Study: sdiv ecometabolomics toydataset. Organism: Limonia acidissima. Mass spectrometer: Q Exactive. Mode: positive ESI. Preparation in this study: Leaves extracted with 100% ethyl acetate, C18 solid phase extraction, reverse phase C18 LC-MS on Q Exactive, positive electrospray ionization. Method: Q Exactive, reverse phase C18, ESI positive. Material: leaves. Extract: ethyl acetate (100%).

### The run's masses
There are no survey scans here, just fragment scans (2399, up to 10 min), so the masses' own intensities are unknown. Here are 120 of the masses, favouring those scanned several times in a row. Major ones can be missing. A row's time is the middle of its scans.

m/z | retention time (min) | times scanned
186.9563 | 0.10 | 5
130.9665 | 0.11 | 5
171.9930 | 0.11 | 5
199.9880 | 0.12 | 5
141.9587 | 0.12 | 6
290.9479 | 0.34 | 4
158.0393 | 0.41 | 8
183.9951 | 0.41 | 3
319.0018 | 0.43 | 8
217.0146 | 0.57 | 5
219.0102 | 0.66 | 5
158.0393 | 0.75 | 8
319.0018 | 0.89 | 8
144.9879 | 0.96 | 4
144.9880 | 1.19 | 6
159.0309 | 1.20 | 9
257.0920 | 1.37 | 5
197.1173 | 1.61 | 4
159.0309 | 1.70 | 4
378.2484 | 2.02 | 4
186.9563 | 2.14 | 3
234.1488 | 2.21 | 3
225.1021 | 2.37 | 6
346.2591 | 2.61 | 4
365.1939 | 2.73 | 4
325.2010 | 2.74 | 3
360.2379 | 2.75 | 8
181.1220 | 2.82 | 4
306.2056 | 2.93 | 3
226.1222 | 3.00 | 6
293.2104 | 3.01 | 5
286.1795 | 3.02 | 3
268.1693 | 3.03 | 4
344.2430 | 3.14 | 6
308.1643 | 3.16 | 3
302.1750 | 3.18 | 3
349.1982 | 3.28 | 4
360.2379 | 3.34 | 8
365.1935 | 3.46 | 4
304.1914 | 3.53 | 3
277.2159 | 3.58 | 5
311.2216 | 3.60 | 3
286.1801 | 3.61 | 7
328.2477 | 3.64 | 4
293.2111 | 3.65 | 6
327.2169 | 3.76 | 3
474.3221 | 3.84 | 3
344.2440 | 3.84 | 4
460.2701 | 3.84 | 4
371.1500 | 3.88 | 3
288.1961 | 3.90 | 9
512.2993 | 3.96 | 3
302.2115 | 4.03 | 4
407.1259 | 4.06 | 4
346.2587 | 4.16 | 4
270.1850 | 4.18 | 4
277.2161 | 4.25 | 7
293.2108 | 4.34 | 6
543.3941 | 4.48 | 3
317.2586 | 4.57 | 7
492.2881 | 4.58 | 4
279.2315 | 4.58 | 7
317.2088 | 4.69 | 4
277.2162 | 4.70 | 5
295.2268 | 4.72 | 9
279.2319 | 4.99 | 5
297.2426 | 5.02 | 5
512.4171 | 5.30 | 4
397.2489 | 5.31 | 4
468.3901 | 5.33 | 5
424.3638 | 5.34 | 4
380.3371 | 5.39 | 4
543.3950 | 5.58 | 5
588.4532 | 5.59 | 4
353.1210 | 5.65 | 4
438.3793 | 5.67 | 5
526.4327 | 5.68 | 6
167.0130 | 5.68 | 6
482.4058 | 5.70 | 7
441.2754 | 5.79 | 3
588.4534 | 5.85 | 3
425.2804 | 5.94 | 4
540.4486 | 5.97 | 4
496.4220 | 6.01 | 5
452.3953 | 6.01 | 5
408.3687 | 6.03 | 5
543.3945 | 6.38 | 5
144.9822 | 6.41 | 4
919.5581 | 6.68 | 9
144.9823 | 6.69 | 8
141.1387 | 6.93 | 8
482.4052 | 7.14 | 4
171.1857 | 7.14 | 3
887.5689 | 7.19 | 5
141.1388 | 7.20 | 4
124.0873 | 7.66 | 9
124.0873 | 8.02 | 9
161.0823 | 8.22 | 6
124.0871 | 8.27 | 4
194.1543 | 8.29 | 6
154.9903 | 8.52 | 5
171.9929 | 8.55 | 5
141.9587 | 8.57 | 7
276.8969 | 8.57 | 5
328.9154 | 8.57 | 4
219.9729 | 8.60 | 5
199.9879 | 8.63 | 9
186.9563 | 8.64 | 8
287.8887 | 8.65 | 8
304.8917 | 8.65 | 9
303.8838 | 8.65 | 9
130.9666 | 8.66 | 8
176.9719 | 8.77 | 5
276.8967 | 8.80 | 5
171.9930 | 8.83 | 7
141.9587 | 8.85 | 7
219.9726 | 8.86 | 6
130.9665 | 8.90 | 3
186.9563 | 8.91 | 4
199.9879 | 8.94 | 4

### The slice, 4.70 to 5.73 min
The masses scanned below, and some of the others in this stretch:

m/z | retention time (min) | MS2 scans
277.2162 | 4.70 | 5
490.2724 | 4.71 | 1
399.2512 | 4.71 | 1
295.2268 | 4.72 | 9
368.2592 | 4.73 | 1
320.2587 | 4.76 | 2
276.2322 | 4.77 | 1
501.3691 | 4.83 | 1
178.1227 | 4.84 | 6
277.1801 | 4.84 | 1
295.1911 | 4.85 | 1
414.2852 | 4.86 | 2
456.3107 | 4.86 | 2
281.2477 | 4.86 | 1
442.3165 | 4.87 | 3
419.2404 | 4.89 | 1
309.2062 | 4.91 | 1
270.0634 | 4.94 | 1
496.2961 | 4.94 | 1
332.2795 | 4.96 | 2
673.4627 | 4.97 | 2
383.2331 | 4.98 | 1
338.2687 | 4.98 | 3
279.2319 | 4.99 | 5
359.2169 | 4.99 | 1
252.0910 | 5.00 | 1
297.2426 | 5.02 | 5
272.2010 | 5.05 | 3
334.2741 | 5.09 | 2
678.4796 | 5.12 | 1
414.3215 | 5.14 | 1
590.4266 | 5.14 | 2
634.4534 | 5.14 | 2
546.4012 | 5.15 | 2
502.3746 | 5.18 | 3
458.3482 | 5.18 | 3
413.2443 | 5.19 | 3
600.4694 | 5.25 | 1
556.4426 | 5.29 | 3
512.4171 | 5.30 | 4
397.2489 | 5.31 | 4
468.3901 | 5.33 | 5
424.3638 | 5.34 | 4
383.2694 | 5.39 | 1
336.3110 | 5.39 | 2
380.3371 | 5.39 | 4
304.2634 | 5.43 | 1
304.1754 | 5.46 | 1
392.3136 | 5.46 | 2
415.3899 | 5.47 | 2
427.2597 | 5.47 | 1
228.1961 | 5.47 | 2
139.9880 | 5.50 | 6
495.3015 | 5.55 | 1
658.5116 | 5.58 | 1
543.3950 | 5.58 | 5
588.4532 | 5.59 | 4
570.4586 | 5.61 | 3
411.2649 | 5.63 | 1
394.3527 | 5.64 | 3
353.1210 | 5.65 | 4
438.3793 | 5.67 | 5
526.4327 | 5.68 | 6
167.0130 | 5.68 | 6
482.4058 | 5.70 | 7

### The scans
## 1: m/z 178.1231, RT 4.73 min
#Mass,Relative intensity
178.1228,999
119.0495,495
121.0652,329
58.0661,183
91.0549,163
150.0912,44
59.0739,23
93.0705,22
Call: Assigned product ions: 121.0652 C8H9O+, 119.0495 C8H7O+. Composition C11H16NO+; not identified further. Estimated probability 1.00.
Candidates for C11H16NO [M]+, with the chance of each:
  (3-formylphenyl)methyl-trimethylazanium, C[N+](C)(C)Cc1cccc(C=O)c1 (0.34)
  (2-formylphenyl)methyl-trimethylazanium, C[N+](C)(C)Cc1ccccc1C=O (0.27)
  trimethyl(phenacyl)azanium, C[N+](C)(C)CC(=O)c1ccccc1 (0.16)
  (4-formylphenyl)methyl-trimethylazanium, C[N+](C)(C)Cc1ccc(C=O)cc1 (0.04)
  none of these (0.19)

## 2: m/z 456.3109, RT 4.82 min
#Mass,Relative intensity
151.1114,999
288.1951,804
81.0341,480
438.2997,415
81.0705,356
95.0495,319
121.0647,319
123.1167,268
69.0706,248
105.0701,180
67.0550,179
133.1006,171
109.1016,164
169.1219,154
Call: Precursor loses H2O to 438.2997. Fragments: 288.1951 C18H26NO2+, 151.1114 C10H15O+. Ion C28H42NO4+, likely [M+H]+ of C28H41NO4; structure open. Estimated probability 0.87.

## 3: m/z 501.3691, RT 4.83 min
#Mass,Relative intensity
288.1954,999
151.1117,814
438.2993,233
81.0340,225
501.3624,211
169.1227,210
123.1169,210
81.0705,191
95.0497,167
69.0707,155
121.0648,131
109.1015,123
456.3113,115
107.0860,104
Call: Precursor loses C2H7N to 456.3113. Fragments with one fitting formula: 123.1169 C9H15+, 95.0497 C6H7O+, 81.0705 C6H9+, 81.0340 C5H5O+, 69.0707 C5H9+. Ranked ion formulas (unconfirmed): C30H49N2O4+, score 0.42. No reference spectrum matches.

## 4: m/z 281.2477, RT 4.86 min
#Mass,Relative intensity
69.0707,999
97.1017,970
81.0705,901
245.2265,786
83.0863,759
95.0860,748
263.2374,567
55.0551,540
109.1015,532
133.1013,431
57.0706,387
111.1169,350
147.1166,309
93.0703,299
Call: Peaks explained: 97.1017 C7H13+, 69.0707 C5H9+. Composition C18H33O2+; not identified further. Estimated probability 1.00. Likely class: Fatty Acyls.

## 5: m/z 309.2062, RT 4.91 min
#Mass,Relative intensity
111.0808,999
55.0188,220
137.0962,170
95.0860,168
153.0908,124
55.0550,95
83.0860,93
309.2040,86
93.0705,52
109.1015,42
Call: Fragment formulas: 153.0908 C9H13O2+, 137.0962 C9H13O+, 111.0808 C7H11O+, 95.0860 C7H11+, 55.0550 C4H7+, 55.0188 C3H3O+. Composition C18H29O4+; not identified further. Estimated probability 0.99.

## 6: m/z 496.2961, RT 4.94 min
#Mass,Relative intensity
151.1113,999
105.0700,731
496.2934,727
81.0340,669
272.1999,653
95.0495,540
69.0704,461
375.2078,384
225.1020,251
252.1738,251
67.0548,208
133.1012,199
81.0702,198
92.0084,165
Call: Fragments with one fitting formula: 105.0700 C8H9+, 95.0495 C6H7O+, 81.0340 C5H5O+, 69.0704 C5H9+, 67.0548 C5H7+. Formula: undetermined. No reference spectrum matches.

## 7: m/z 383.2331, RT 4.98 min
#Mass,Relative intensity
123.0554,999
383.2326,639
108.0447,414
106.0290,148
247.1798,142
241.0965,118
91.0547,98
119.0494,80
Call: Peaks explained: 247.1798 C15H23N2O+, 123.0554 C6H7N2O+, 108.0447 C6H6NO+, 106.0290 C6H4NO+. Composition C23H31N2O3+; not identified further. Estimated probability 0.97.

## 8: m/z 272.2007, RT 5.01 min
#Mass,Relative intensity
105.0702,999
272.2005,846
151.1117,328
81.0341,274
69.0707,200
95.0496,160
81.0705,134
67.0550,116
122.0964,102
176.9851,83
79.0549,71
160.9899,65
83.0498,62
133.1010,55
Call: Fragments: 151.1117 C10H15O+, 105.0702 C8H9+, 95.0496 C6H7O+, 81.0705 C6H9+, 81.0341 C5H5O+, 69.0707 C5H9+. Putatively N-(2-phenylethyl)deca-2,4-dienamide (C18H25NO, [M+H]+): CCCCCC=CC=CC(=O)NCCc1ccccc1

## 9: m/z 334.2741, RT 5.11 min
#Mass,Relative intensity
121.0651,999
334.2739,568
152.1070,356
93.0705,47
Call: Assigned product ions: 152.1070 C9H14NO+, 121.0651 C8H9O+, 93.0705 C7H9+. Ion C21H36NO2+, likely [M+H]+ of C21H35NO2; structure open. Estimated probability 0.98.
Candidates for C21H35NO2 [M+H]+, with the chance of each:
  CCCCCCCCCCCC(=O)N(C)CCc1ccc(O)cc1 (in silico) (0.17)
  none of these (0.83)

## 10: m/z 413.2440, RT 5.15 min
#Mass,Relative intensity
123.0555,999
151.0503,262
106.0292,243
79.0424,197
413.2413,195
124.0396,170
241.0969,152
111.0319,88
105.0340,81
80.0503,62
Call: Fragments with one fitting formula: 80.0503 C5H6N+. Ranked ion formulas (unconfirmed): C24H33N2O4+, score 0.39. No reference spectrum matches.

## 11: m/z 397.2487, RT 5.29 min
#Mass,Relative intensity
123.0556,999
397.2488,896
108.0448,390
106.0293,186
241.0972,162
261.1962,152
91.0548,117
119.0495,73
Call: Fragments: 123.0556 C6H7N2O+, 108.0448 C6H6NO+, 106.0293 C6H4NO+. Tentative composition C24H33N2O3+. Estimated probability 0.66.

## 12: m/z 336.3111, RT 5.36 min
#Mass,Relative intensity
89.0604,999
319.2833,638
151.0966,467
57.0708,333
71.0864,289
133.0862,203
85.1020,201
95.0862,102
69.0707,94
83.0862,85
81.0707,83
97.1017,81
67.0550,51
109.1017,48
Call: Fragments: 319.2833 C18H39O4+, 151.0966 C6H15O4+. Likely Triethylene Glycol Monododecyl Ether, CCCCCCCCCCCCOCCOCCOCCO or a close isomer (C18H38O4, [M+NH4]+). Estimated probability 0.78. Likely class: Organooxygen compounds.

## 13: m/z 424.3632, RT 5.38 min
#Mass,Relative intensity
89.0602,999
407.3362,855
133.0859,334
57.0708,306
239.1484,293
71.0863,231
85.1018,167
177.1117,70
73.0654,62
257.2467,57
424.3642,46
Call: Precursor loses NH3 to 407.3362. Likely Laureth-5, CCCCCCCCCCCCOCCOCCOCCOCCOCCO or a close isomer (C22H46O6, [M+NH4]+). Estimated probability 0.75.

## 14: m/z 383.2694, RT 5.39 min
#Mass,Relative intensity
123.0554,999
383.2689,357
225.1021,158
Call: Fragments: 225.1021 C14H13N2O+, 123.0554 C6H7N2O+. Tentative composition C24H35N2O2+. Estimated probability 0.89.

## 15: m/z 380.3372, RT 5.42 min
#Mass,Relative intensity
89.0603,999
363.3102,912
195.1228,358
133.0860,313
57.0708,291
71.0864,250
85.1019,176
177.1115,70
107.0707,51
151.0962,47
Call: Precursor loses NH3 to 363.3102. Fragments: 363.3102 C20H43O5+, 195.1228 C8H19O5+, 107.0707 C4H11O3+, 85.1019 C6H13+, 71.0864 C5H11+, 57.0708 C4H9+. Likely 3,6,9,12-Tetraoxatetracosan-1-ol, CCCCCCCCCCCCOCCOCCOCCOCCO or a close isomer (C20H42O5, [M+NH4]+). Estimated probability 0.81.

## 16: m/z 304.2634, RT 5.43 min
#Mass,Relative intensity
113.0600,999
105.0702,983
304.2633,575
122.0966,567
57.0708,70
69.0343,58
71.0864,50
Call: Assigned product ions: 122.0966 C8H12N+, 105.0702 C8H9+, 57.0708 C4H9+. Likely Phenylethylamide 303.3, CCCCCCCCCCCC(=O)NCCc1ccccc1 or a close isomer (C20H33NO, [M+H]+). Estimated probability 0.72.

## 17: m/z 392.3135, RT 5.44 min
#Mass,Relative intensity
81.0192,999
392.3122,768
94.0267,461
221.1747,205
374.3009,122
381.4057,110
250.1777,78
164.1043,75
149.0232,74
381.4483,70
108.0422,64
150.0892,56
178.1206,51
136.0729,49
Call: Peaks explained: 250.1777 C13H25NNaO2+, 178.1206 C9H17NNaO+, 164.1043 C8H15NNaO+, 150.0892 C7H13NNaO+, 108.0422 C4H7NNaO+, 94.0267 C3H5NNaO+. Tentative composition C22H43NNaO3+. Estimated probability 0.66.

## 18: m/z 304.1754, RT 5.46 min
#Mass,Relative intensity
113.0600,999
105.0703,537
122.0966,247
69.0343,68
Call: Assigned product ions: 113.0600 C6H9O2+, 105.0703 C8H9+. Tentative composition C14H26NO6+. Estimated probability 0.63.

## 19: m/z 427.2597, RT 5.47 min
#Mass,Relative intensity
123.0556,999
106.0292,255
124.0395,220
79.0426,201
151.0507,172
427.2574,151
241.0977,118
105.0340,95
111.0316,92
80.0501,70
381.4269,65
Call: Fragments with one fitting formula: 80.0501 C5H6N+. Ranked ion formulas (unconfirmed): C25H35N2O4+, score 0.37. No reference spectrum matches.

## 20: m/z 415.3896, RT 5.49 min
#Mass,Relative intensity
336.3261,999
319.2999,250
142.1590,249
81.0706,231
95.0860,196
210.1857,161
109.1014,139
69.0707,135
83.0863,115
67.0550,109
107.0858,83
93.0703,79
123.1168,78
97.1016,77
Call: Ranked ion formulas (unconfirmed): C24H51N2O3+, score 0.59. If right, neutral C24H50N2O3, [M+H]+. Assuming C24H51N2O3+: peaks explained: 336.3261 C22H42NO+, 319.2999 C22H39O+, 142.1590 C9H20N+. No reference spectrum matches.

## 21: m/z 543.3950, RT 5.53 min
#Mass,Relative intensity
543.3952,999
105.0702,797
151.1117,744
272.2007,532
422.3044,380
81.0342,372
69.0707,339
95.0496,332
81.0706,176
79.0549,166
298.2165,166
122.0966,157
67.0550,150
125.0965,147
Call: Peaks explained: 422.3044 C28H40NO2+, 272.2007 C18H26NO+, 151.1117 C10H15O+, 105.0702 C8H9+, 81.0342 C5H5O+, 69.0707 C5H9+. Tentative composition C36H51N2O2+. Estimated probability 0.70.

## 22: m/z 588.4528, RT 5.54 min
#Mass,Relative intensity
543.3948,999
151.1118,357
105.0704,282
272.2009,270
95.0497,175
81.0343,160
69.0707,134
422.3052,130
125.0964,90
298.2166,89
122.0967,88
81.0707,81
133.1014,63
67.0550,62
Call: Precursor loses C2H7N to 543.3948. Fragments with one fitting formula: 122.0967 C8H12N+, 105.0704 C8H9+, 95.0497 C6H7O+, 81.0343 C5H5O+, 69.0707 C5H9+. Ranked ion formulas (unconfirmed): C38H58N3O2+, score 0.09. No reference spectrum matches.

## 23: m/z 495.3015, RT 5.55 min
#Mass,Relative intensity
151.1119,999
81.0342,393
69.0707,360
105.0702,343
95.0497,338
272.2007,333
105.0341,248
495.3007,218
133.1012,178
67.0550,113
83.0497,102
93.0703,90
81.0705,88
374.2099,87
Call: Fragments: 151.1119 C10H15O+, 105.0702 C8H9+, 81.0342 C5H5O+, 69.0707 C5H9+. [M+H]+ of C30H42N2O2S, probably Neothiobinupharidine, CC1CCC(c2ccoc2)N2CC3(CCC12)CSC1(CCC2C(C)CCC(c4ccoc4)N2C1)C3. Estimated probability 0.72.

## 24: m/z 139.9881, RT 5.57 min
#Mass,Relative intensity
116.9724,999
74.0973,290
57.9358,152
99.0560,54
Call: Reads as inorganic or metal-containing ion. This scan alone may not settle the call. Estimated probability 0.71.

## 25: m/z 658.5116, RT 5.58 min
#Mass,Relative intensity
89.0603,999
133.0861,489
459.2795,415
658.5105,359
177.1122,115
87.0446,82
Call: Assigned ions: 459.2795 C20H43O11+, 177.1122 C8H17O4+, 133.0861 C6H13O3+, 89.0603 C4H9O2+. Ion C33H72NO11+, likely [M+NH4]+ of C33H68O11; structure open. Estimated probability 0.78.
Candidates for C33H68O11 [M+NH4]+, with the chance of each:
  C13-Alcohol-10-ethoxylate, CCCCCCCCCCCCCOCCOCCOCCOCCOCCOCCOCCOCCOCCOCCO (0.23)
  CCCCCCCCCCCC(C)OCCOCCOCCOCCOCCOCCOCCOCCOCCOCCO (0.20)
  CC(C)CCCCCCCCCCOCCOCCOCCOCCOCCOCCOCCOCCOCCOCCO (0.05)
  none of these (0.52)

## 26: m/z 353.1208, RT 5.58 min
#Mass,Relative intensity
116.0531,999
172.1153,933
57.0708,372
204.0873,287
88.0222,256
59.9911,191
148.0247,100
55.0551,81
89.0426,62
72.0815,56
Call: Fragments with one fitting formula: 72.0815 C4H10N+, 57.0708 C4H9+, 55.0551 C4H7+. Formula: undetermined. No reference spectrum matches.

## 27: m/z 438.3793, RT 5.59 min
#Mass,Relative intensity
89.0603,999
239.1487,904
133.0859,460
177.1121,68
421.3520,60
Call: Fragments: 421.3520 C23H49O6+, 239.1487 C10H23O6+. Ion C23H52NO6+, likely [M+NH4]+ of C23H48O6; structure open. Estimated probability 0.89.
Candidates for C23H48O6 [M+NH4]+, with the chance of each:
  2-[2-[2-[2-(2-tridecoxyethoxy)ethoxy]ethoxy]ethoxy]ethanol, CCCCCCCCCCCCCOCCOCCOCCOCCOCCO (0.20)
  CCCCCCCCCCCC(C)OCCOCCOCCOCCOCCO (in silico) (0.11)
  none of these (0.69)

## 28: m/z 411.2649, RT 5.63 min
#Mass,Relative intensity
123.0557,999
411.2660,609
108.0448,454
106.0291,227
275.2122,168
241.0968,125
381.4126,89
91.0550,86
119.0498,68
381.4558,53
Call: Ranked ion formulas (unconfirmed): C25H35N2O3+, score 0.59. If right, neutral C25H34N2O3, [M+H]+. Assuming C25H35N2O3+: assigned ions: 275.2122 C17H27N2O+, 123.0557 C6H7N2O+, 108.0448 C6H6NO+, 106.0291 C6H4NO+. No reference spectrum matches.

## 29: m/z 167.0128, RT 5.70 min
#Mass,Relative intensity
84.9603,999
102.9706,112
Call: Reads as calcium adduct ion (CaC5H7N2O2+). Estimated probability 0.89.

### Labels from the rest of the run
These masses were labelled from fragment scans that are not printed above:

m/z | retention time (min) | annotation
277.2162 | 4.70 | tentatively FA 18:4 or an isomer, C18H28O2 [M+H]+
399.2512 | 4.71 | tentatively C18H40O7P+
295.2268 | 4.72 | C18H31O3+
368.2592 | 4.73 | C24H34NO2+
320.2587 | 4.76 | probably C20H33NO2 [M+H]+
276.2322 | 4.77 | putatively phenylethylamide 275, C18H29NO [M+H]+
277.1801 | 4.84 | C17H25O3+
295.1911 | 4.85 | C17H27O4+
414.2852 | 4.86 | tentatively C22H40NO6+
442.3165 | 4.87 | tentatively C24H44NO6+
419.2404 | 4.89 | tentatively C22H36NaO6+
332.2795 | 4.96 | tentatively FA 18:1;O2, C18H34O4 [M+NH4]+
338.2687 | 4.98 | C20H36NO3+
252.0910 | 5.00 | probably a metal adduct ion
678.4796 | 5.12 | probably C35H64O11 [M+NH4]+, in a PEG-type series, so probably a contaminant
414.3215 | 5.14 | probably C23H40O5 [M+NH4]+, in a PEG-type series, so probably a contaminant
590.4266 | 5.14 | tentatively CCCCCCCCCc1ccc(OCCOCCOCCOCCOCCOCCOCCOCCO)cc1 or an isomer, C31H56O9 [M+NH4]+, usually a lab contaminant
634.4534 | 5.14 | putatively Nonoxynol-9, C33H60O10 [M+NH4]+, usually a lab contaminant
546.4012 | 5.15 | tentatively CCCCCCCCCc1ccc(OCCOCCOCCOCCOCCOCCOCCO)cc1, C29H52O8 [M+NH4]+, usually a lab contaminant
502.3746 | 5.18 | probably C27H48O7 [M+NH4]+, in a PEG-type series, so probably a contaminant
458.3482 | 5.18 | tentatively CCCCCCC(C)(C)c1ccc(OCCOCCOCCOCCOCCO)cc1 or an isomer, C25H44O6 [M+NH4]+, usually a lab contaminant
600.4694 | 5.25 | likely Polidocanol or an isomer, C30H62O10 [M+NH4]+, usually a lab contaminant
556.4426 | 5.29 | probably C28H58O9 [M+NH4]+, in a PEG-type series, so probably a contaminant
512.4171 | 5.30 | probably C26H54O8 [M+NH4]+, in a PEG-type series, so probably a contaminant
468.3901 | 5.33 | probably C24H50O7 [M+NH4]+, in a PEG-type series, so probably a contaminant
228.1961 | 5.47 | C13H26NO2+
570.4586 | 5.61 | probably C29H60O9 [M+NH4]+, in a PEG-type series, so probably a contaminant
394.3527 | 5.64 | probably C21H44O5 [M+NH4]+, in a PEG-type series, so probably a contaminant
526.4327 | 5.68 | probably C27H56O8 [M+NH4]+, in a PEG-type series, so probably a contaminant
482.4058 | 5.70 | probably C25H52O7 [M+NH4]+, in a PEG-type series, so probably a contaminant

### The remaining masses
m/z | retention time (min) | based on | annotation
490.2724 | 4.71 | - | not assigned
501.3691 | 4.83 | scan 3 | not assigned
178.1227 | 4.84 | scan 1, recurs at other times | C11H16NO+ (perhaps background, or a peak's tail)
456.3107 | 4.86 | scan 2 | probably C28H41NO4 [M+H]+
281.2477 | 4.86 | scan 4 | C18H33O2+
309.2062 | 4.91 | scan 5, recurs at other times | C18H29O4+ (perhaps background, or a peak's tail)
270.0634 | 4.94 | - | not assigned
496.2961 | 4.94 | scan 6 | not assigned
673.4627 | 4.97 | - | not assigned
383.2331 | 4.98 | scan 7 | C23H31N2O3+
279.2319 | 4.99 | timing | probably [M+H-2H2O]+ of the molecule that gives 332.2795 (tentatively FA 18:1;O2)
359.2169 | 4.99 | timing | probably [M+2Na-H]+ of the molecule that gives 332.2795 (tentatively FA 18:1;O2)
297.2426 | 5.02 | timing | probably [M+H-H2O]+ of the molecule that gives 332.2795 (tentatively FA 18:1;O2)
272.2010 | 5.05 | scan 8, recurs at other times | putatively N-(2-phenylethyl)deca-2,4-dienamide, C18H25NO [M+H]+ (perhaps background, or a peak's tail)
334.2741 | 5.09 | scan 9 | probably C21H35NO2 [M+H]+
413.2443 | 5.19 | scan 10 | not assigned
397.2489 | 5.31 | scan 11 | tentatively C24H33N2O3+
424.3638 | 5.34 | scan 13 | likely Laureth-5 or an isomer, C22H46O6 [M+NH4]+, usually a lab contaminant
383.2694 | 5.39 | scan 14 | tentatively C24H35N2O2+
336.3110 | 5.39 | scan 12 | likely Triethylene Glycol Monododecyl Ether or an isomer, C18H38O4 [M+NH4]+, usually a lab contaminant
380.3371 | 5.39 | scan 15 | likely 3,6,9,12-Tetraoxatetracosan-1-ol or an isomer, C20H42O5 [M+NH4]+, usually a lab contaminant
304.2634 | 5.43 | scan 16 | likely Phenylethylamide 303.3 or an isomer, C20H33NO [M+H]+
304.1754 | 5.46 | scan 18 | tentatively C14H26NO6+
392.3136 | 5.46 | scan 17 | tentatively C22H43NNaO3+
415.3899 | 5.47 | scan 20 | not assigned
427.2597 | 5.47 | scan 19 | not assigned
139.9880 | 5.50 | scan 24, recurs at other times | probably an inorganic or metal-containing ion (perhaps background, or a peak's tail)
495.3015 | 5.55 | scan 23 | likely Neothiobinupharidine, C30H42N2O2S [M+H]+
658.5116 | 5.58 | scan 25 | probably C33H68O11 [M+NH4]+
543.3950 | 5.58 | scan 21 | tentatively C36H51N2O2+
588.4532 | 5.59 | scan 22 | not assigned
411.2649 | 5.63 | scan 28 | not assigned
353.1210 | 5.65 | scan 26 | not assigned
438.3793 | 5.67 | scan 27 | probably C23H48O6 [M+NH4]+, in a PEG-type series, so probably a contaminant
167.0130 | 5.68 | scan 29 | probably a calcium adduct ion

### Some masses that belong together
- At 4.96 min, 4 masses probably come from one molecule, tentatively FA 18:1;O2 (C18H34O4): 332.2795 [M+NH4]+, 297.2426 [M+H-H2O]+, 279.2319 [M+H-2H2O]+ and 359.2169 [M+2Na-H]+.